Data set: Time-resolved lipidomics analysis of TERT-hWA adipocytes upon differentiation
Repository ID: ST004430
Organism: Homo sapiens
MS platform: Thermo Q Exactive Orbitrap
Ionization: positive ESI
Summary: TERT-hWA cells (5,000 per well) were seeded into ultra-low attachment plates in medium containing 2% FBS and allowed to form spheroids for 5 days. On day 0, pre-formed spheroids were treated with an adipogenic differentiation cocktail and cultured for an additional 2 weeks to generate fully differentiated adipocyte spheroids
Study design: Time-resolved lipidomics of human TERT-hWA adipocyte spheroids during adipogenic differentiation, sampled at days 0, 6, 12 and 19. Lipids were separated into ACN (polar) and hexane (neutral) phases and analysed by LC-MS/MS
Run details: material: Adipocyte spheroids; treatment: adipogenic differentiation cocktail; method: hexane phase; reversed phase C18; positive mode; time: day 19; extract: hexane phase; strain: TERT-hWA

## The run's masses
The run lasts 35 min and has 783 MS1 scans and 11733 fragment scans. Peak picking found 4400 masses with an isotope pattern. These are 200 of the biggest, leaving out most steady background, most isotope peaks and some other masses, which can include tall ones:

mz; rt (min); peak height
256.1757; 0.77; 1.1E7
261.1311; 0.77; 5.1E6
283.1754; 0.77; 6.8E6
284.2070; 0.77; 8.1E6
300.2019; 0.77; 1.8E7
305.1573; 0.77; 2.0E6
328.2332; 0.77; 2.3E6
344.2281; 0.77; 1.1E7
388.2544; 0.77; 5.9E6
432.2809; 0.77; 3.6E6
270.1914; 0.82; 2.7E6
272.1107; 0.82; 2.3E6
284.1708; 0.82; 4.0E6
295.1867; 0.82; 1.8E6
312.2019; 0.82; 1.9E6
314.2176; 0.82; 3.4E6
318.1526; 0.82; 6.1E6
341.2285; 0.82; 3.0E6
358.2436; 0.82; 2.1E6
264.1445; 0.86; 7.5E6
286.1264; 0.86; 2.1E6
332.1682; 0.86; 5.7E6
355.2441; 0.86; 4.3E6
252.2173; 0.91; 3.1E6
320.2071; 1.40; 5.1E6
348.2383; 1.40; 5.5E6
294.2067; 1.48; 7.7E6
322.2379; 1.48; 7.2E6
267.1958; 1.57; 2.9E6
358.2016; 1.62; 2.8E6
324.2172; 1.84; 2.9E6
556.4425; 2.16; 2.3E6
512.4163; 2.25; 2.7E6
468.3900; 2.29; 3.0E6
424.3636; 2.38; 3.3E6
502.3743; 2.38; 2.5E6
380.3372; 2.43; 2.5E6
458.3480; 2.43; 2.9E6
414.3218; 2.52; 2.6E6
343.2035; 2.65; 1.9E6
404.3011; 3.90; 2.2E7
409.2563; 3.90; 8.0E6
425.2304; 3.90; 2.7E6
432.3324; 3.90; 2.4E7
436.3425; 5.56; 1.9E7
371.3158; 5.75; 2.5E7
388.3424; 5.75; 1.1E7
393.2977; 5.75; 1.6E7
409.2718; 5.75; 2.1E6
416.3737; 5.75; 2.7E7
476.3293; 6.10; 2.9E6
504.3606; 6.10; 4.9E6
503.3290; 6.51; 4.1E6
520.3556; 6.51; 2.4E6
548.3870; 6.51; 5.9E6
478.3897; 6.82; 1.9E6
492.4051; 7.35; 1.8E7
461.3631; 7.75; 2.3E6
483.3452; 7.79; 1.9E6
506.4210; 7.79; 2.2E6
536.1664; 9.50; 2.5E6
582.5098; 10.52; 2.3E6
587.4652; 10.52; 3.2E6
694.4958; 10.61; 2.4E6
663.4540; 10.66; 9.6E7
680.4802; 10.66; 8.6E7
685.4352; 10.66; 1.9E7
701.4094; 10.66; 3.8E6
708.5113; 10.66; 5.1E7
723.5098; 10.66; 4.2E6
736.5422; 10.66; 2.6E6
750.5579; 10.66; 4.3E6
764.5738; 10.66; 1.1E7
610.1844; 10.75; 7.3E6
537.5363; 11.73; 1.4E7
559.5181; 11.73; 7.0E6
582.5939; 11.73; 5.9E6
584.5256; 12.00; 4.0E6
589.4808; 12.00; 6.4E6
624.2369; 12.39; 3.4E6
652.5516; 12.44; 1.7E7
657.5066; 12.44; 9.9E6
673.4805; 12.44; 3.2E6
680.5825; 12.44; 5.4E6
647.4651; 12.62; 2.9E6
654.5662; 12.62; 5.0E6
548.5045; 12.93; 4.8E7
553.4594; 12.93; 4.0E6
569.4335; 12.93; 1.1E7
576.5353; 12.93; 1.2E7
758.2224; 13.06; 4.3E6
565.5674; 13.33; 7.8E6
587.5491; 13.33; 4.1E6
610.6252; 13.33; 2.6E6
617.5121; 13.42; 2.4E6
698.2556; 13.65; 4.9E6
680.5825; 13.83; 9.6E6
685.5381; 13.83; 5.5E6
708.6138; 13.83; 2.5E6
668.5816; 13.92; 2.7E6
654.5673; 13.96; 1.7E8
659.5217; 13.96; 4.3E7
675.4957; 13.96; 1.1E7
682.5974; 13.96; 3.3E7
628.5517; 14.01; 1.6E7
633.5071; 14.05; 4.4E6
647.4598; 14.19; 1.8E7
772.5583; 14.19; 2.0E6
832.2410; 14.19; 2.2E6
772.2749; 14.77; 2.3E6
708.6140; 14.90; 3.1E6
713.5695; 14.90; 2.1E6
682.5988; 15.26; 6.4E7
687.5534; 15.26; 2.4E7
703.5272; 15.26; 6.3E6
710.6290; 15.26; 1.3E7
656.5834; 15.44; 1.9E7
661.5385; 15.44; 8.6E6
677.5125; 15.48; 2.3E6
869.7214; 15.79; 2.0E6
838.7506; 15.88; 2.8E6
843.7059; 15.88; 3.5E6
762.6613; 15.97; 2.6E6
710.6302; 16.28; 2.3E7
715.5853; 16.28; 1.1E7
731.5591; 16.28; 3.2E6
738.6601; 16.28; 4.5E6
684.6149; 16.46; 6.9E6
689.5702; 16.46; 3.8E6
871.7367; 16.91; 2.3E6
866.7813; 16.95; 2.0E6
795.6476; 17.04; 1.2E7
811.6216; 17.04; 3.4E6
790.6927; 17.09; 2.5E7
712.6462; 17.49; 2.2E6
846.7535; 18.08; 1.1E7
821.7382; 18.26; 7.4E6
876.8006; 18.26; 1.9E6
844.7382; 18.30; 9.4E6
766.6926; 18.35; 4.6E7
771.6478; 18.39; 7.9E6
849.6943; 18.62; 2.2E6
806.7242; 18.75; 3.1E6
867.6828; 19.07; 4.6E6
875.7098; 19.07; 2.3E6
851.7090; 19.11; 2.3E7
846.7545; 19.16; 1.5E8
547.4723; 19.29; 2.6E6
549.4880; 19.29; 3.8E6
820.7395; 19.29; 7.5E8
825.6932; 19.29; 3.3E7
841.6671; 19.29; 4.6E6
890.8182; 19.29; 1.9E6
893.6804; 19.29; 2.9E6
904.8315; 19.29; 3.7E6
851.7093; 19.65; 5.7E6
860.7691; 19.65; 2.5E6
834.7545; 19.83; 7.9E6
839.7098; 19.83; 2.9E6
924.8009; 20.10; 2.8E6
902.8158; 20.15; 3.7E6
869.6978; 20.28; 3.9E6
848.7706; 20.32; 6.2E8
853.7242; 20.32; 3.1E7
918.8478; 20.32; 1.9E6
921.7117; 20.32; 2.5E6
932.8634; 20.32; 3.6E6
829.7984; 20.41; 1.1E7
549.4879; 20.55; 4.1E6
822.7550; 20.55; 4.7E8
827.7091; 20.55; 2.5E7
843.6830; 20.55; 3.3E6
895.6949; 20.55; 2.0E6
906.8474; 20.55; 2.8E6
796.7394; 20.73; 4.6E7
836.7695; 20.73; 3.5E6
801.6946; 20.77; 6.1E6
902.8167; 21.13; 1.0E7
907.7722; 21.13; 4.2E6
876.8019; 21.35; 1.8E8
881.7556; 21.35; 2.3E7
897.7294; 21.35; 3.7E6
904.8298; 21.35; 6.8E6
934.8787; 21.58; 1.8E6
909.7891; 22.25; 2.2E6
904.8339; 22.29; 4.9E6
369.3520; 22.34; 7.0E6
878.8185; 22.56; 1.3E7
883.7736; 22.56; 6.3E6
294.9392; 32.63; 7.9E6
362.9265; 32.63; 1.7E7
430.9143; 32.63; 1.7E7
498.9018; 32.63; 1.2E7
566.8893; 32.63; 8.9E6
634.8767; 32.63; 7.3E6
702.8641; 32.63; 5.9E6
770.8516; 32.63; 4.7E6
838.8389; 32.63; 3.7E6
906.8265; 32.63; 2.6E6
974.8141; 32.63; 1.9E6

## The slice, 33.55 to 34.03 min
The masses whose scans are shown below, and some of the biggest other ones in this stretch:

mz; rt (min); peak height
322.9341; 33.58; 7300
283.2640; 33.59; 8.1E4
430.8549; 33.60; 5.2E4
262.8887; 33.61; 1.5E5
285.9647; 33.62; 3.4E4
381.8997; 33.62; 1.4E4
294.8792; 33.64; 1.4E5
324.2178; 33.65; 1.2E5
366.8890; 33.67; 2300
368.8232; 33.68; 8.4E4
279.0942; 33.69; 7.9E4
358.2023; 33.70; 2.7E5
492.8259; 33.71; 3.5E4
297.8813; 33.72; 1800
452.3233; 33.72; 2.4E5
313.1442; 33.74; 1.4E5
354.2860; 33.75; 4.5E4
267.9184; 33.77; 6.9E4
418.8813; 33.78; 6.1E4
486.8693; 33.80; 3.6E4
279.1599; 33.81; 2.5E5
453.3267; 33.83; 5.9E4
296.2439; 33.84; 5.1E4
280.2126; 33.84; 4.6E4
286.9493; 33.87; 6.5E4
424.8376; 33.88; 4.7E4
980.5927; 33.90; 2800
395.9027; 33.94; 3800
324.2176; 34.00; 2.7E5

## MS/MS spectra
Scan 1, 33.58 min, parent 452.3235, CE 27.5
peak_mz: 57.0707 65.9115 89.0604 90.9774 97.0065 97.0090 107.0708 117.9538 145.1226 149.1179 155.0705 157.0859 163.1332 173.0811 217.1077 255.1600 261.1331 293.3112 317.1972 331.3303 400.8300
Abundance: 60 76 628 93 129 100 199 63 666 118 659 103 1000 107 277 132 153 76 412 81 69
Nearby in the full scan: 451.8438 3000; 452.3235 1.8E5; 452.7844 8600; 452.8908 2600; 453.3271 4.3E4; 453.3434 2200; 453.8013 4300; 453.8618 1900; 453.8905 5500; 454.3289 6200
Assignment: [M+NH4]+ of C22H42O8; best candidate, uncertain: Bis[2-(2-butoxyethoxy)ethyl] hexandioate, CCCCOCCOCCOC(=O)CCCCC(=O)OCCOCCOCCCC. Confidence 0.68.
Chance of each structure for C22H42O8 [M+NH4]+: Bis[2-(2-butoxyethoxy)ethyl] hexandioate, CCCCOCCOCCOC(=O)CCCCC(=O)OCCOCCOCCCC 68%; none of these 32%
Annotated peaks: 57.0707 C4H9+; 89.0604 C4H9O2+; 107.0708 C4H11O3+; 145.1226 C8H17O2+; 149.1179 C7H17O3+; 155.0705 C8H11O3+; 157.0859 C8H13O3+; 163.1332 C8H19O3+; 173.0811 C8H13O4+; 217.1077 C10H17O5+

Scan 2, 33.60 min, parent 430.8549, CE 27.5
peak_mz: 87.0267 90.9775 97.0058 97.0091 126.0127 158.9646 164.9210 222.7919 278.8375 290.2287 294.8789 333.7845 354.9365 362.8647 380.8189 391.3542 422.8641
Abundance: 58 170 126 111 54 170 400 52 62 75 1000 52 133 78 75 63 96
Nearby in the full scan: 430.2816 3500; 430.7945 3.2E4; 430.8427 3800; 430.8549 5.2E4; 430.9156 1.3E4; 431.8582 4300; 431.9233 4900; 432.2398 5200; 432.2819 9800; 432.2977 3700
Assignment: Likely inorganic or metal-containing ion. Confidence 0.80.

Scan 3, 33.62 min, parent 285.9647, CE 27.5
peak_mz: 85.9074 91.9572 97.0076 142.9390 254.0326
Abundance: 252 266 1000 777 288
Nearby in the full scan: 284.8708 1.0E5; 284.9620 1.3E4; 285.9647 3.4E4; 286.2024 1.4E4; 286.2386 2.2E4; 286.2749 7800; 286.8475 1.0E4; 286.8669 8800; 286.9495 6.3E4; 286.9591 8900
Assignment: Likely inorganic or metal-containing ion. A better scan would help confirm this. Confidence 0.78. The spectrum may be mixed.

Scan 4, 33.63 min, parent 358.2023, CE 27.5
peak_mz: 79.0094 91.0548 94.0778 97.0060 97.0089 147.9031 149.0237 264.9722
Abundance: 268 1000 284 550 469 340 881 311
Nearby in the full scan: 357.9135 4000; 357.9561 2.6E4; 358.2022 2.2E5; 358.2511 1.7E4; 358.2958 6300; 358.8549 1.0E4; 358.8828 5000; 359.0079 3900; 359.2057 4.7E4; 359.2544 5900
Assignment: Tentative composition C21H28NO4+. A better scan would help confirm this. Confidence 0.84.
Annotated peaks: 91.0548 C7H7+; 149.0237 C8H5O3+

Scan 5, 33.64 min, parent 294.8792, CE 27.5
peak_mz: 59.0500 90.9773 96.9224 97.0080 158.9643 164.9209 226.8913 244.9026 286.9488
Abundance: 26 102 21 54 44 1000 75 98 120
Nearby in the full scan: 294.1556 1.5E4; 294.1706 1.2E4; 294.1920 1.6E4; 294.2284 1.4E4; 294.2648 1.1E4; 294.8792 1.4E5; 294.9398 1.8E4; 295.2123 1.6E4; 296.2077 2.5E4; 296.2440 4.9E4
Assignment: Likely inorganic or metal-containing ion. Confidence 0.80.

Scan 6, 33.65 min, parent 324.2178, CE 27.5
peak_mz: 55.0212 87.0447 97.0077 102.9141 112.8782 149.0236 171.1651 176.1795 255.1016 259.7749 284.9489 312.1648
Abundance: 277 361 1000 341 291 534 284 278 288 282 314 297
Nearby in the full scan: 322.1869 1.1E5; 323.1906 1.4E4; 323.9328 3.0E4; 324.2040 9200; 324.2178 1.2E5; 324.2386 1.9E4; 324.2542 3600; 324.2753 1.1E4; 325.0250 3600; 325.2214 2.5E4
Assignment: Composition C18H30NO4+; not identified further. A better scan would help confirm this. Some main peaks are unassigned, so the spectrum may be mixed.

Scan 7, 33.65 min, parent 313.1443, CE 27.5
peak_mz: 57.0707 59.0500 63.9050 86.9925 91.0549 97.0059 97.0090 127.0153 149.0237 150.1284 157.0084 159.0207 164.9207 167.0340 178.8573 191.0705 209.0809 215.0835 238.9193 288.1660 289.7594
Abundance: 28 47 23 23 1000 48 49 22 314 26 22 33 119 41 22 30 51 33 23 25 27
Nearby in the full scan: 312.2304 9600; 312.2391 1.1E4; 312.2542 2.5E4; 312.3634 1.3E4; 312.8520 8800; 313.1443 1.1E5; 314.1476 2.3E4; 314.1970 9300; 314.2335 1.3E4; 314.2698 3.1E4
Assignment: Likely Benzyl butyl phthalate, CCCCOC(=O)c1ccccc1C(=O)OCc1ccccc1 or a close isomer (C19H20O4, [M+H]+). Confidence 0.81.
Annotated peaks: 59.0500 C3H7O+; 91.0549 C7H7+; 149.0237 C8H5O3+; 167.0340 C8H7O4+; 209.0809 C11H13O4+

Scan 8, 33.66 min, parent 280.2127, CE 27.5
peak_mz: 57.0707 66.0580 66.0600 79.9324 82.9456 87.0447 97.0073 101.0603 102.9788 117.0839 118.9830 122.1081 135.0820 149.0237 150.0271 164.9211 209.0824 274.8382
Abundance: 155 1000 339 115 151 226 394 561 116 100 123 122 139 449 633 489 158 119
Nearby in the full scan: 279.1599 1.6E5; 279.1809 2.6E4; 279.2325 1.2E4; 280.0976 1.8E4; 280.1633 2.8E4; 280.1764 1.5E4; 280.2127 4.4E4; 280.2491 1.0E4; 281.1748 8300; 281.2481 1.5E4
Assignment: Tentative composition C13H30NO5+. Some main peaks are unassigned, so the spectrum may be mixed. The spectrum may be mixed.

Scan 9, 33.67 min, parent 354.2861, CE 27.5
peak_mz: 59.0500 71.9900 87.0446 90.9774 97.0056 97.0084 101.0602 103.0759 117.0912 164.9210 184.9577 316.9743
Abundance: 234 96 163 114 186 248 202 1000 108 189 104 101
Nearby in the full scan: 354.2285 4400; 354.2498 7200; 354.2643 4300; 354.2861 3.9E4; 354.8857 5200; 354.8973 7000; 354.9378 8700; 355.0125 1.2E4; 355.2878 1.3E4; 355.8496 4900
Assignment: [M+NH4]+ of C17H36O6; best candidate, uncertain: CCCCOCCOCCOCOCCOCCOCCCC. A better scan would help confirm this. Confidence 0.56.
Chance of each structure for C17H36O6 [M+NH4]+: CCCCOCCOCCOCOCCOCCOCCCC 56%; none of these 44%
Annotated peaks: 59.0500 C3H7O+; 87.0446 C4H7O2+; 101.0602 C5H9O2+; 103.0759 C5H11O2+; 117.0912 C6H13O2+

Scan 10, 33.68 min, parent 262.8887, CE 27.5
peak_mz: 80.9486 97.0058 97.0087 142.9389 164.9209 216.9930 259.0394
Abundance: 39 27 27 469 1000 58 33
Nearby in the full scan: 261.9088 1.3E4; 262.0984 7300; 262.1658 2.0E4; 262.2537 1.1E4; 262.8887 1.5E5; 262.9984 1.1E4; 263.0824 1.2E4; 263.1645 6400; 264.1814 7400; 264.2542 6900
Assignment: Likely inorganic or metal-containing ion. Confidence 0.80.

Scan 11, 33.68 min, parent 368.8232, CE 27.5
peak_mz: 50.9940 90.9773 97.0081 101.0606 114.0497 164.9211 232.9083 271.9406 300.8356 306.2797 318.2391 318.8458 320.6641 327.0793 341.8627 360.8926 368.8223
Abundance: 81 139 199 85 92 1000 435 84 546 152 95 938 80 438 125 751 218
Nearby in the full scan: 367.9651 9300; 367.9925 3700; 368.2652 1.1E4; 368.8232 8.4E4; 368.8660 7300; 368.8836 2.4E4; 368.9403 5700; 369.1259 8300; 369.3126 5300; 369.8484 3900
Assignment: Likely inorganic or metal-containing ion. Confidence 0.80.

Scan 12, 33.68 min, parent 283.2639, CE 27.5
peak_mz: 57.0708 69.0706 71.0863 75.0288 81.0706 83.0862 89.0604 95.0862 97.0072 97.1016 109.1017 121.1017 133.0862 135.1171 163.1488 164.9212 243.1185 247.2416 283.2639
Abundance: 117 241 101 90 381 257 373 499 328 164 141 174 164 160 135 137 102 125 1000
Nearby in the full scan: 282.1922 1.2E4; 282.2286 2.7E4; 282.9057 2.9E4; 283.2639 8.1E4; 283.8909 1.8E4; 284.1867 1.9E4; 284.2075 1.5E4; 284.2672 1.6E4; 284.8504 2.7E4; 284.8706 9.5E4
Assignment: C18H35O2+; most likely C18H34O2 as [M+H]+. No structure assigned. Confidence 0.89.
Annotated peaks: 57.0708 C4H9+; 69.0706 C5H9+; 71.0863 C5H11+; 81.0706 C6H9+; 83.0862 C6H11+; 95.0862 C7H11+; 97.1016 C7H13+; 109.1017 C8H13+; 121.1017 C9H13+; 135.1171 C10H15+; 283.2639 C18H35O2+ (precursor)

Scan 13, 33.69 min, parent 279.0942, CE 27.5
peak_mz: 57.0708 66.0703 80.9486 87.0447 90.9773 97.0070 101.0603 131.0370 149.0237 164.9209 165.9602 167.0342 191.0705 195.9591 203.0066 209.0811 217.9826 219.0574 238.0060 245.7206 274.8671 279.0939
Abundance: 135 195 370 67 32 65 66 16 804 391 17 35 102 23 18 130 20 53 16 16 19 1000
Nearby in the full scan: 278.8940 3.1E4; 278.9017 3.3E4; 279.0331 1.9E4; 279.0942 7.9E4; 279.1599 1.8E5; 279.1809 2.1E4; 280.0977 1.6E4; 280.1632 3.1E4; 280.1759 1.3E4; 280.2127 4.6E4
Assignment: Tentative composition C18H16OP+. Some main peaks are unassigned, so the spectrum may be mixed. The spectrum may be mixed.

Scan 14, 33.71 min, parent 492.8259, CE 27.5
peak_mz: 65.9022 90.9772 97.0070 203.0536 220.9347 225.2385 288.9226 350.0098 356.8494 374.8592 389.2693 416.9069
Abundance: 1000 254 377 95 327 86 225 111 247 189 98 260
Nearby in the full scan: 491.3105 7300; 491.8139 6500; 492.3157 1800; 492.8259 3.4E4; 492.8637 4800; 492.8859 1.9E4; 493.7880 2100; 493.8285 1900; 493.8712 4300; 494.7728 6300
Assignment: Likely inorganic or metal-containing ion. Confidence 0.80.

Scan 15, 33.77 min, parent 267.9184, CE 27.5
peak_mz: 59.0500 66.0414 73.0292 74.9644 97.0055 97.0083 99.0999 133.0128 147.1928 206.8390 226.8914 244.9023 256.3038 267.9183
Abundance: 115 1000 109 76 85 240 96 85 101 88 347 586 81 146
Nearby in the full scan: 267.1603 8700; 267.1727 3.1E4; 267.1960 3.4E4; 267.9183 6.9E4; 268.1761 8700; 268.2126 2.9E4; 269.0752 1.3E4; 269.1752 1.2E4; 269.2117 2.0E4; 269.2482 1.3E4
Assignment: Likely inorganic or metal-containing ion. A better scan would help confirm this. Confidence 0.78. The spectrum may be mixed.

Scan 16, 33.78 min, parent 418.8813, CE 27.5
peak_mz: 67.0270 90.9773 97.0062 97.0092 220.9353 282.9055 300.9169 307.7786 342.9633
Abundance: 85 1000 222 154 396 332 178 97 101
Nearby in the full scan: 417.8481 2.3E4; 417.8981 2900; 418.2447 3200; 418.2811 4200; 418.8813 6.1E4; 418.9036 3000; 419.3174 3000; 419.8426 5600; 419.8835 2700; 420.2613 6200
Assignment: Likely inorganic or metal-containing ion. Confidence 0.80.

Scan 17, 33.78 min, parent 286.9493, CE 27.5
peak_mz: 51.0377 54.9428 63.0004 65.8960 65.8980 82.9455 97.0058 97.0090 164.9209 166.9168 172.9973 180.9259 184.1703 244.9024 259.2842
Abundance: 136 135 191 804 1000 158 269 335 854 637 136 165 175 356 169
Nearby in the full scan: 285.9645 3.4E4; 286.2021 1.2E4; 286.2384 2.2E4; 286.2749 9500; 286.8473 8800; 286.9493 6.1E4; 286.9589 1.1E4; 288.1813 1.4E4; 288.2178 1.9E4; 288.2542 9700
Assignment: Likely inorganic or metal-containing ion. Confidence 0.80.

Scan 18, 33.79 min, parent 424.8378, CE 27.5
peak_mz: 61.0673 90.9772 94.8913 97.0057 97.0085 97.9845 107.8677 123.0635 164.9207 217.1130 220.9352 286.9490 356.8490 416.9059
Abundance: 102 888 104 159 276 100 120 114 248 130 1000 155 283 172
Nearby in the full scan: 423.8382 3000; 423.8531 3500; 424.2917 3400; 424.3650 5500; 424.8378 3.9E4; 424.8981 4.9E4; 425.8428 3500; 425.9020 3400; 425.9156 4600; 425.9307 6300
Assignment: Likely inorganic or metal-containing ion. Confidence 0.80. The spectrum may be mixed.

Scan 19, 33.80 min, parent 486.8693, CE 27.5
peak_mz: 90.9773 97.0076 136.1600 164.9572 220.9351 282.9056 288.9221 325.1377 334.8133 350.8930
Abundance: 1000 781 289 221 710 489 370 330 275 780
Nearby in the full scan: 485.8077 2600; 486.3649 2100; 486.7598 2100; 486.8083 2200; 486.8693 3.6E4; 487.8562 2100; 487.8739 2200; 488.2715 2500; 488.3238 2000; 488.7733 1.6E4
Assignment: Likely inorganic or metal-containing ion. Confidence 0.80.

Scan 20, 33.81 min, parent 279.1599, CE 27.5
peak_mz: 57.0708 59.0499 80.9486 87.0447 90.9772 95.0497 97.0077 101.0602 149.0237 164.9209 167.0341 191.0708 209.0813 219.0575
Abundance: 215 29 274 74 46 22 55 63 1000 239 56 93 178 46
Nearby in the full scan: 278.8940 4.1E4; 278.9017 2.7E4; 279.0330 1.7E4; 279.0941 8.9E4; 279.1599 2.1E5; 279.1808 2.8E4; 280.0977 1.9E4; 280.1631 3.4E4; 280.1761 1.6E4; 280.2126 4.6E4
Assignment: Candidate ion formulas, none certain: C16H23O4+, score 0.69. The first would be C16H22O4 as [M+H]+. If C16H23O4+: assigned ions: 209.0813 C11H13O4+, 191.0708 C11H11O3+, 167.0341 C8H7O4+, 149.0237 C8H5O3+, 101.0602 C5H9O2+, 87.0447 C4H7O2+, 57.0708 C4H9+. The spectrum may be mixed.

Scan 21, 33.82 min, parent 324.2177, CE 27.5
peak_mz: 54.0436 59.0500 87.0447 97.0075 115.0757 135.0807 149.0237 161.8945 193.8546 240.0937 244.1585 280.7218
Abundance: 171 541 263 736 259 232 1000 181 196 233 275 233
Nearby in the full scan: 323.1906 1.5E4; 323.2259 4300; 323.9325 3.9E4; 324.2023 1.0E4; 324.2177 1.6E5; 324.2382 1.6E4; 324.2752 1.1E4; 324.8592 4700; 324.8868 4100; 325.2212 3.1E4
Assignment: Tentative composition C18H30NO4+. Confidence 0.63.
Annotated peaks: 59.0500 C3H7O+; 87.0447 C4H7O2+; 115.0757 C6H11O2+; 135.0807 C9H11O+; 149.0237 C8H5O3+

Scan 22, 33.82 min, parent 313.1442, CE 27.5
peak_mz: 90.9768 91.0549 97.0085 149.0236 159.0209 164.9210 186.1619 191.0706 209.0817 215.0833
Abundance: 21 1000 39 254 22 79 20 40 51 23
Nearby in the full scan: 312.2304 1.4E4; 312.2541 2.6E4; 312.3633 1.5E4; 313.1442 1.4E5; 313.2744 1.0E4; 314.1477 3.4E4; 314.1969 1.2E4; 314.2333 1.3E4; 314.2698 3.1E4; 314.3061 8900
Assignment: Likely Benzyl butyl phthalate, CCCCOC(=O)c1ccccc1C(=O)OCc1ccccc1 or a close isomer (C19H20O4, [M+H]+). Confidence 0.81. Likely class: Benzene and substituted derivatives.
Annotated peaks: 91.0549 C7H7+; 149.0236 C8H5O3+; 191.0706 C11H11O3+; 209.0817 C11H13O4+

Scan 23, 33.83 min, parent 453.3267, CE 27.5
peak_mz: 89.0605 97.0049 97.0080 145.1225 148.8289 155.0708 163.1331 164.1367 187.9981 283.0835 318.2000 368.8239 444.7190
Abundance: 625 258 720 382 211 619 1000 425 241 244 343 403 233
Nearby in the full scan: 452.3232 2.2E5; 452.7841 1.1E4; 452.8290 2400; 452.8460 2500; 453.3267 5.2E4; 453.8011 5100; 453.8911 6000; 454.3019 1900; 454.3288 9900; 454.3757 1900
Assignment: Composition C22H46NO8+; not identified further. What was isolated is the M+1 isotope of that ion.

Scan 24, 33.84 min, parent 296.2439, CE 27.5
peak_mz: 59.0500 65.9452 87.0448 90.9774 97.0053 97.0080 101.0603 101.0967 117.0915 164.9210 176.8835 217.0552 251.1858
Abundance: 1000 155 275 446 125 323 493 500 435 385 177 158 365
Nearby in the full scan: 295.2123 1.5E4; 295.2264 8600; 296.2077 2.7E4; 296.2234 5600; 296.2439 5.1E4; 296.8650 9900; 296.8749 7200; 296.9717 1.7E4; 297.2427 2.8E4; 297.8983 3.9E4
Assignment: Tentative composition C14H34NO5+. This spectrum alone may not be enough to confirm it. Confidence 0.82. The spectrum may be mixed.
Chance of each structure for C14H30O5 [M+NH4]+: 1-[2-[2-[2-(2-ethoxyethoxy)ethoxy]ethoxy]ethoxy]butane, CCCCOCCOCCOCCOCCOCC 35%; none of these 65%
Annotated peaks: 59.0500 C3H7O+; 87.0448 C4H7O2+; 101.0603 C5H9O2+; 101.0967 C6H13O+; 117.0915 C6H13O2+; 251.1858 C12H27O5+ (loss of C2H7N)

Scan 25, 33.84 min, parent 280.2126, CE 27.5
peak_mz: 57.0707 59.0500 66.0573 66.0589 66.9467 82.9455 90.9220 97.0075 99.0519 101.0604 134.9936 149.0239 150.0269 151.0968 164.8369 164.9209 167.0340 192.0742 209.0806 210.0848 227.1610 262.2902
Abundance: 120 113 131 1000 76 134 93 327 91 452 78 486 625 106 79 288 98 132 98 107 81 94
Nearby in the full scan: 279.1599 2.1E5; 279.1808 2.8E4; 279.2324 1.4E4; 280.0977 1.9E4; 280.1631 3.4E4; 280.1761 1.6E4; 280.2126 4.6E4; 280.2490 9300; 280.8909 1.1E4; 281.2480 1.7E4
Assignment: Tentative composition C13H30NO5+. Some main peaks are unassigned, so the spectrum may be mixed. The spectrum may be mixed.

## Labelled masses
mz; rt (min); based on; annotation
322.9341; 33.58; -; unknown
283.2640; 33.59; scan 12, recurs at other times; probably C18H34O2 [M+H]+ (perhaps background, or a peak's tail)
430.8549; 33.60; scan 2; probably an inorganic or metal-containing ion
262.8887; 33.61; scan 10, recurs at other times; probably an inorganic or metal-containing ion (perhaps background, or a peak's tail)
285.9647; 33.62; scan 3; probably an inorganic or metal-containing ion
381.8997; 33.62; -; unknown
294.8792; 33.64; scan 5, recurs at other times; probably an inorganic or metal-containing ion (perhaps background, or a peak's tail)
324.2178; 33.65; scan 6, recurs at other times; probably C18H30NO4+ (the spectrum may be mixed) (perhaps background, or a peak's tail)
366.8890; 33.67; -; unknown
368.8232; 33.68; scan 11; probably an inorganic or metal-containing ion
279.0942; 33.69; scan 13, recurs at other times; tentatively C18H16OP+ (the spectrum may be mixed) (perhaps background, or a peak's tail)
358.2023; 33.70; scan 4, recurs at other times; tentatively C21H28NO4+ (perhaps background, or a peak's tail)
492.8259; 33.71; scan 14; probably an inorganic or metal-containing ion
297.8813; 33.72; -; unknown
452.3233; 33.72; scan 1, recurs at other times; tentatively Bis[2-(2-butoxyethoxy)ethyl] hexandioate, C22H42O8 [M+NH4]+, usually a lab contaminant (perhaps background, or a peak's tail)
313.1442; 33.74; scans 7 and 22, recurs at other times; likely Benzyl butyl phthalate or an isomer, C19H20O4 [M+H]+, usually a lab contaminant (perhaps background, or a peak's tail)
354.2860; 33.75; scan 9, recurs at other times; tentatively CCCCOCCOCCOCOCCOCCOCCCC, C17H36O6 [M+NH4]+, usually a lab contaminant (perhaps background, or a peak's tail)
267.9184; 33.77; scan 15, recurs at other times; probably an inorganic or metal-containing ion (perhaps background, or a peak's tail)
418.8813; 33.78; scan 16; probably an inorganic or metal-containing ion
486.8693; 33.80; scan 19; probably an inorganic or metal-containing ion
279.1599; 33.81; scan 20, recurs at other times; unknown (perhaps background, or a peak's tail)
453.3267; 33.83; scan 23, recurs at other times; perhaps an isotope peak of C22H46NO8+ (perhaps background, or a peak's tail)
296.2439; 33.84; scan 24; tentatively C14H34NO5+ (the spectrum may be mixed)
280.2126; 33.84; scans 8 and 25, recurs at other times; tentatively C13H30NO5+ (the spectrum may be mixed) (perhaps background, or a peak's tail)
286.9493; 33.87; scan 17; probably an inorganic or metal-containing ion
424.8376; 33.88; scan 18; probably an inorganic or metal-containing ion
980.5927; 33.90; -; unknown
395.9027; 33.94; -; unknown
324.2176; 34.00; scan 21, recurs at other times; tentatively C18H30NO4+ (perhaps background, or a peak's tail)